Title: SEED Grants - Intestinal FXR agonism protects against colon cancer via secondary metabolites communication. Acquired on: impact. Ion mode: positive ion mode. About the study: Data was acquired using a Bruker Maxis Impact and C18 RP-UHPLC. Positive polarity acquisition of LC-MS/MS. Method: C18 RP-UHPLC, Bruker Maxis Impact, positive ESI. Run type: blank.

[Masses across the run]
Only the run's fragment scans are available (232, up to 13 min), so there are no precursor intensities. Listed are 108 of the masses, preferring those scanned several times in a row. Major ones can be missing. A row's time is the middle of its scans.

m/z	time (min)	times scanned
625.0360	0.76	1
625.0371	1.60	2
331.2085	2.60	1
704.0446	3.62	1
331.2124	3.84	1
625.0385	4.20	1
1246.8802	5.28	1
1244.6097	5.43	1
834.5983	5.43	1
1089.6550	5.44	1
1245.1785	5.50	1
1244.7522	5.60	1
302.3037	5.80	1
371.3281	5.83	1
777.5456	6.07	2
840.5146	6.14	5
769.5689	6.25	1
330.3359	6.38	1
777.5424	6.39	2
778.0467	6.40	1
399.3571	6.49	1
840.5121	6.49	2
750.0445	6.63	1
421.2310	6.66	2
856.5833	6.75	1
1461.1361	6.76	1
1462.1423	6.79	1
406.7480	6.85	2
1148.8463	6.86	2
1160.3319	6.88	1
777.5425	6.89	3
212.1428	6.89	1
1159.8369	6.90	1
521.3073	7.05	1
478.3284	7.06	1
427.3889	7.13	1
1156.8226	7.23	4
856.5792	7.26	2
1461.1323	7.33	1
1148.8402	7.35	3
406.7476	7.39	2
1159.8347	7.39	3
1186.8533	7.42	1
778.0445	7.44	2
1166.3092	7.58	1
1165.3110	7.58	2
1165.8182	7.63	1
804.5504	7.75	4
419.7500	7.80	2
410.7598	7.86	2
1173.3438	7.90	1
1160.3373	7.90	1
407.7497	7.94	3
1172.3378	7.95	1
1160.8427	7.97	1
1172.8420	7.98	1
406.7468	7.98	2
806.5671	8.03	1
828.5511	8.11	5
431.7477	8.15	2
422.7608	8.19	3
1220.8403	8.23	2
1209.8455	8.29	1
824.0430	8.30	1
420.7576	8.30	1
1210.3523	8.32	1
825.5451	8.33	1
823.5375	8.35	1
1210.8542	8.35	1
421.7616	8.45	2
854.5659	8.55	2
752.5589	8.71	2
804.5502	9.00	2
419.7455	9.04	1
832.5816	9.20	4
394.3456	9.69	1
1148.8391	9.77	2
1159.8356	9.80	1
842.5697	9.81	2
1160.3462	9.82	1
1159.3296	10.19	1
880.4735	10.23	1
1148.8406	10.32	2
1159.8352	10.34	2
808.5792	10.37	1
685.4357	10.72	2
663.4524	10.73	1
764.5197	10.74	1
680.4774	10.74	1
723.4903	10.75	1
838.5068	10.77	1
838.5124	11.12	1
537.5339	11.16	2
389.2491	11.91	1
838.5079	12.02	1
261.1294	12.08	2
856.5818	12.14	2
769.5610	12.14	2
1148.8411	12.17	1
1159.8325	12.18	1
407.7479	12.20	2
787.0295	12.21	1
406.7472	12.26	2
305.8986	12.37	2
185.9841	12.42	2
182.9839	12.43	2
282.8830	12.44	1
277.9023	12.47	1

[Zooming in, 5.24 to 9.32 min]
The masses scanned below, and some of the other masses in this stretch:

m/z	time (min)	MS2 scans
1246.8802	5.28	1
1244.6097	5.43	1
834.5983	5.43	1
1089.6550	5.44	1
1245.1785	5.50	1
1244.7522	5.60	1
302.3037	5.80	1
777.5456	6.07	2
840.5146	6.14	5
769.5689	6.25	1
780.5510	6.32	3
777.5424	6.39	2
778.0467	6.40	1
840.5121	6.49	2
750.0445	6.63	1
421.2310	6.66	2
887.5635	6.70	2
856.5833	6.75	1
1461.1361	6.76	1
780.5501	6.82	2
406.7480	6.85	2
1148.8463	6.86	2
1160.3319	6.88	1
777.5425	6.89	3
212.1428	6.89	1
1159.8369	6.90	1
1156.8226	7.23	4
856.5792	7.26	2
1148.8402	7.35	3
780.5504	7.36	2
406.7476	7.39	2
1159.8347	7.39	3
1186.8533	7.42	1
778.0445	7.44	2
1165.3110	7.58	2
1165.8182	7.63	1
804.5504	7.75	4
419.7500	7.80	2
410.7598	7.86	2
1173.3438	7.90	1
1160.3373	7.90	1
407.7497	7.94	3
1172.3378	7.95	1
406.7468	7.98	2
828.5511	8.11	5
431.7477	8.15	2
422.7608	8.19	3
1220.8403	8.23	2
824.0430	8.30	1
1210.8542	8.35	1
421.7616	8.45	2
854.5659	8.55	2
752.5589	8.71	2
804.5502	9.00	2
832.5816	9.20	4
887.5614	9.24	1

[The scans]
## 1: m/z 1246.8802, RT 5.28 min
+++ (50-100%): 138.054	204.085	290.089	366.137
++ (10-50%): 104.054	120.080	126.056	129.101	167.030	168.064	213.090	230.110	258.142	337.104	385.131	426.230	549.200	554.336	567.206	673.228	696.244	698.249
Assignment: By mass alone: 120.080 C8H10N+.

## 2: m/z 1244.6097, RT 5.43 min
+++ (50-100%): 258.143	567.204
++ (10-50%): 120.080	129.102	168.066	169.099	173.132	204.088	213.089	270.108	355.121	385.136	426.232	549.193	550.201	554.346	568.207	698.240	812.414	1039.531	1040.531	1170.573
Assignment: By mass alone: 173.132 C13H17+, 129.102 C6H13N2O+, 120.080 C8H10N+.

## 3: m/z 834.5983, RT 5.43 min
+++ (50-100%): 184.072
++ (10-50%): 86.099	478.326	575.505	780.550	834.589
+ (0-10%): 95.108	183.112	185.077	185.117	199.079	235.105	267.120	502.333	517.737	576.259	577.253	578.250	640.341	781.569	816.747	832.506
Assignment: phosphatidylcholine; PC 40:6; C48H84NO8P; [M+H]+. Only the total of carbons and double bonds is known.
Assigned peaks:
185.117 C10H17O3+
478.326 C24H49NO6P+
780.550 C44H79NO8P+

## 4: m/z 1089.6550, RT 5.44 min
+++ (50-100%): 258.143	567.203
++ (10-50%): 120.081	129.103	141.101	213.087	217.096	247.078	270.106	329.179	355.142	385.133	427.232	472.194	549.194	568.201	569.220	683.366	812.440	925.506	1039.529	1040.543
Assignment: By mass alone: 120.081 C8H10N+.

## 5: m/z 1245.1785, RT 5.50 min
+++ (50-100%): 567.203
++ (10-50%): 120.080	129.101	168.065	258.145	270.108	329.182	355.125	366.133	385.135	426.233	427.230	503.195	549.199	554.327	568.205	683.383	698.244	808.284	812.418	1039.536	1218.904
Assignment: By mass alone: 120.080 C8H10N+.

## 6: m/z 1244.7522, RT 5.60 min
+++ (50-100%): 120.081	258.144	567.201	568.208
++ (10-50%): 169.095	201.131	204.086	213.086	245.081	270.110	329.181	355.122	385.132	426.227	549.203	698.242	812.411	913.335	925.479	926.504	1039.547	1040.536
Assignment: By mass alone: 120.081 C8H10N+.

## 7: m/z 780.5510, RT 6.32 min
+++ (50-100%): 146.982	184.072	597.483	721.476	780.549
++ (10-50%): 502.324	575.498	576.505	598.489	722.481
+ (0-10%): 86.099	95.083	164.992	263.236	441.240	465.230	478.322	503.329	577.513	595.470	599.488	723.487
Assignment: Ion C42H80NNaO8P+, likely [M+Na]+ of C42H80NO8P; structure open. Likely class: Glycerophospholipids.
Assigned peaks:
164.992 C2H7NaO5P+
263.236 C18H31O+
502.324 C24H50NNaO6P+
575.498 C35H68NaO4+
721.476 C39H71NaO8P+

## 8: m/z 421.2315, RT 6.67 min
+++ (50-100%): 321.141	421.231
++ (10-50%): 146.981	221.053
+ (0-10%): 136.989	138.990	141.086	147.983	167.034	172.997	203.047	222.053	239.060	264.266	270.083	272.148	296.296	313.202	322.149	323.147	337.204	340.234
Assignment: Composition C18H39NaO7P+; not identified further. This scan alone may not settle the call.

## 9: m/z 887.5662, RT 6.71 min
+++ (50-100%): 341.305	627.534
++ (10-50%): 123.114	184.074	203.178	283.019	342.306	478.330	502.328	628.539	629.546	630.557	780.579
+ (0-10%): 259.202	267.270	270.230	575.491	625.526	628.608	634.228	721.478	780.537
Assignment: Tentatively the lipid PI 38:4 (C47H83O13P, [M+H]+).
Assigned peaks:
341.305 C21H41O3+
478.330 C28H46O6+•
627.534 C41H71O4+
629.546 C41H73O4+
630.557 C41H74O4+•
721.478 C41H70O8P+

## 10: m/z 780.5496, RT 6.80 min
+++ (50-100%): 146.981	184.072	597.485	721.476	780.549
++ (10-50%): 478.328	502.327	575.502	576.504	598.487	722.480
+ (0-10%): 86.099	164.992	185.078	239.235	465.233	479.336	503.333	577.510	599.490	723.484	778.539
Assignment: Composition C42H80NNaO8P+; not identified further. Likely class: Glycerophospholipids.
Assigned peaks:
164.992 C2H7NaO5P+
721.476 C39H71NaO8P+
780.549 precursor

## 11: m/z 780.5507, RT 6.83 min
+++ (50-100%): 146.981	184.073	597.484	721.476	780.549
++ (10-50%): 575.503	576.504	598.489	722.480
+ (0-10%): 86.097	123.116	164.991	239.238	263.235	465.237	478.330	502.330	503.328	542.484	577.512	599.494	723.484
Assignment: Ion C42H80NNaO8P+, likely [M+Na]+ of C42H80NO8P; structure open. Likely class: Glycerophospholipids.
Assigned peaks:
164.991 C2H7NaO5P+
465.237 C23H39NaO6P+
478.330 C24H49NO6P+
502.330 C26H49NO6P+
721.476 C39H71NaO8P+
780.549 precursor

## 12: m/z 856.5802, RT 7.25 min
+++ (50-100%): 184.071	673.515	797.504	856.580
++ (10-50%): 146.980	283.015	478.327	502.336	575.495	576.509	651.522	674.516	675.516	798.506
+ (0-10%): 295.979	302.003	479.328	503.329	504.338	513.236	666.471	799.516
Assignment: Likely the lipid PC 40:6 (C48H84NO8P, [M+Na]+).
Assigned peaks:
302.003 C8H10NNaO8P+
503.329 C30H48O4P+
513.236 C27H39NaO6P+
797.504 C45H75NaO8P+
856.580 precursor

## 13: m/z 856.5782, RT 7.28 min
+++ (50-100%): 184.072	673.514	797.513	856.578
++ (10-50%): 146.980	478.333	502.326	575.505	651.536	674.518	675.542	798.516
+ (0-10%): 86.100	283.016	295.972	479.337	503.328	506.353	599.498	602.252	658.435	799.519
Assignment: Tentatively the lipid PC 40:6 (C48H84NO8P, [M+Na]+).
Assigned peaks:
599.498 C37H68NaO4+
651.536 C43H71O4+
856.578 precursor

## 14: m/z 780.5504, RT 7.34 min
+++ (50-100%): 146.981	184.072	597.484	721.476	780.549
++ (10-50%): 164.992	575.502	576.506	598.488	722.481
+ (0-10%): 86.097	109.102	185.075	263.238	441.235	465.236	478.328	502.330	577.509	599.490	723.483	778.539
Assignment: Composition C42H80NNaO8P+; not identified further. Likely class: Glycerophospholipids.
Assigned peaks:
86.097 C5H12N+
164.992 C2H7NaO5P+
465.236 C23H39NaO6P+
502.330 C26H49NO6P+
721.476 C39H71NaO8P+
780.549 precursor

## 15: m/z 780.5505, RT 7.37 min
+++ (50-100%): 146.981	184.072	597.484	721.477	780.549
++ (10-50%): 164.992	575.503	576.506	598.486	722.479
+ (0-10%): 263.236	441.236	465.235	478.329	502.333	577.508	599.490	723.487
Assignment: Ion C42H80NNaO8P+, likely [M+Na]+ of C42H80NO8P; structure open. Likely class: Glycerophospholipids.
Assigned peaks:
164.992 C2H7NaO5P+
465.235 C23H39NaO6P+
478.329 C24H49NO6P+
721.477 C39H71NaO8P+
780.549 precursor

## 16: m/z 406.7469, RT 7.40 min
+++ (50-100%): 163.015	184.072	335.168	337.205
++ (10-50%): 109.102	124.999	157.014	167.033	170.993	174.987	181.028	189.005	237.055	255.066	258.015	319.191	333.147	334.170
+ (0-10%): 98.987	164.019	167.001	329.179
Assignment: By mass alone: 109.102 C8H13+.

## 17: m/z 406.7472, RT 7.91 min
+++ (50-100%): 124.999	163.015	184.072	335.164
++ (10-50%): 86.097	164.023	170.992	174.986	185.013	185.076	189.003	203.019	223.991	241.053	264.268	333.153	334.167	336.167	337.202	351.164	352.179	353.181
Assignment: By mass alone: 86.097 C5H12N+.

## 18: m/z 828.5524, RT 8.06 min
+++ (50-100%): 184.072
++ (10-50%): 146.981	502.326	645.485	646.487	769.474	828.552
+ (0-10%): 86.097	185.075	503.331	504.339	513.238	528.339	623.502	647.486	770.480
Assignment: Best ion formula, uncertain: C46H80NNaO8P+. Likely class: Glycerophospholipids.
Assigned peaks:
504.339 C24H52NNaO6P+
528.339 C26H52NNaO6P+
769.474 C43H71NaO8P+
828.552 precursor

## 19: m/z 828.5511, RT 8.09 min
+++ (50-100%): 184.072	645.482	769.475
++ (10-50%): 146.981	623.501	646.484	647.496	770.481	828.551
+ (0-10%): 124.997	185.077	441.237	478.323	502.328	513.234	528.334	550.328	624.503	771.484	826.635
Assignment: Best ion formula, uncertain: C46H80NNaO8P+. Likely class: Glycerophospholipids.
Assigned peaks:
513.234 C27H39NaO6P+
769.475 C43H71NaO8P+
828.551 precursor

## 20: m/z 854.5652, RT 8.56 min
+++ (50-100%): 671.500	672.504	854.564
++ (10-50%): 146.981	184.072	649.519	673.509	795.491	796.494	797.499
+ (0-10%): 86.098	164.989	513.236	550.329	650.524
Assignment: Ion C48H82NNaO8P+, likely [M+Na]+ of C48H82NO8P; structure open. Likely class: Glycerophospholipids.
Assigned peaks:
513.236 C27H39NaO6P+
795.491 C45H73NaO8P+
854.564 precursor

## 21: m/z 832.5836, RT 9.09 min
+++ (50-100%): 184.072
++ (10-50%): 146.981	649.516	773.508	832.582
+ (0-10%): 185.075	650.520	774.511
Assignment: Best ion formula, uncertain: C46H84NNaO8P+. Likely class: Glycerophospholipids.
Assigned peaks:
773.508 C43H75NaO8P+
832.582 precursor

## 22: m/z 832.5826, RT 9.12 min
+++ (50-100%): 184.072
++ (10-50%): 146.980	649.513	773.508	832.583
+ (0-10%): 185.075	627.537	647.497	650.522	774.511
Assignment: Best ion formula, uncertain: C46H84NNaO8P+. Likely class: Glycerophospholipids.
Assigned peaks:
650.522 C37H74NNaO4P+
773.508 C43H75NaO8P+
832.583 precursor

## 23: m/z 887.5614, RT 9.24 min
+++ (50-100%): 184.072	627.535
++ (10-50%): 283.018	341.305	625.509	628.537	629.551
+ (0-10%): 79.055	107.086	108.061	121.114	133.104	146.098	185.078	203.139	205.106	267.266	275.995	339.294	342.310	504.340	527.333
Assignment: By mass alone: 107.086 C8H11+, 79.055 C6H7+.

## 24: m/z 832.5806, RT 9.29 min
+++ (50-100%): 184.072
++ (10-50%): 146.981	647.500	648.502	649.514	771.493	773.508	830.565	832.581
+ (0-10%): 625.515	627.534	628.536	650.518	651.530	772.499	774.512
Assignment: Ion C48H83NO8P+, likely [M+H]+ of C48H82NO8P; structure open. Likely class: Glycerophospholipids. This scan alone may not settle the call.
Assigned peaks:
649.514 C36H74O7P+
773.508 C45H74O8P+
832.581 precursor

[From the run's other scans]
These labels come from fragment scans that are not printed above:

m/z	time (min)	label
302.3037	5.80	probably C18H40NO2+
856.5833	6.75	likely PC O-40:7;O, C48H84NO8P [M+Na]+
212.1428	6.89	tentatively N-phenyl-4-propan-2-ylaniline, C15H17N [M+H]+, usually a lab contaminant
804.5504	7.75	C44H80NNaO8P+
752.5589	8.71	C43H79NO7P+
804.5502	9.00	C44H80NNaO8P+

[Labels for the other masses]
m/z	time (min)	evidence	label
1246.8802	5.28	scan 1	unassigned
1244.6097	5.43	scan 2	unassigned
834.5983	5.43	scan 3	PC 40:6, C48H84NO8P [M+H]+
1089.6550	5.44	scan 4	unassigned
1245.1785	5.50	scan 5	unassigned
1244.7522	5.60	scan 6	unassigned
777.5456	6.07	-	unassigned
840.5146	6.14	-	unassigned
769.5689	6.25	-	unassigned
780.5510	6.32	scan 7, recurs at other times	probably C42H80NO8P [M+Na]+ (perhaps background, or a peak's tail)
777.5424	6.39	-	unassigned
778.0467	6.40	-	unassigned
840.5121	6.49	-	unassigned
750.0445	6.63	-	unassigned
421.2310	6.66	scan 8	probably C18H39NaO7P+
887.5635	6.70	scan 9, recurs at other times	tentatively PI 38:4, C47H83O13P [M+H]+ (perhaps background, or a peak's tail)
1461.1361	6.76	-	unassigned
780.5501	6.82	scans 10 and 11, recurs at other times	probably C42H80NO8P [M+Na]+ (perhaps background, or a peak's tail)
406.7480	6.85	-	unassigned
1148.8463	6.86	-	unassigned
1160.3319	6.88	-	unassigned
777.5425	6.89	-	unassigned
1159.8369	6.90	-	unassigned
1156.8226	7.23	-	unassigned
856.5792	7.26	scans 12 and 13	likely PC 40:6, C48H84NO8P [M+Na]+
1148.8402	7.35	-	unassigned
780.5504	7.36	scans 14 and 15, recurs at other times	probably C42H80NO8P [M+Na]+ (perhaps background, or a peak's tail)
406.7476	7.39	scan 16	unassigned
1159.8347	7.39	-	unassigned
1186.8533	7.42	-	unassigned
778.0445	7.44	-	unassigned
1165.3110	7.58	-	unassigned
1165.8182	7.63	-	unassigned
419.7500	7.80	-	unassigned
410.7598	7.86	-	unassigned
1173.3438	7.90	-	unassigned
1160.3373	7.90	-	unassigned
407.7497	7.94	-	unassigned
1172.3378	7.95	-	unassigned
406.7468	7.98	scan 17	unassigned
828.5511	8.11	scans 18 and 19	tentatively C46H80NNaO8P+
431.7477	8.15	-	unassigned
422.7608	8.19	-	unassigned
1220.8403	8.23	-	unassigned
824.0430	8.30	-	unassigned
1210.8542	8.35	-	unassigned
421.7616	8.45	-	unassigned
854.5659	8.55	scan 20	probably C48H82NO8P [M+Na]+
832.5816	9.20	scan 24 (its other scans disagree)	probably C48H82NO8P [M+H]+
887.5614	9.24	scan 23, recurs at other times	unassigned (perhaps background, or a peak's tail)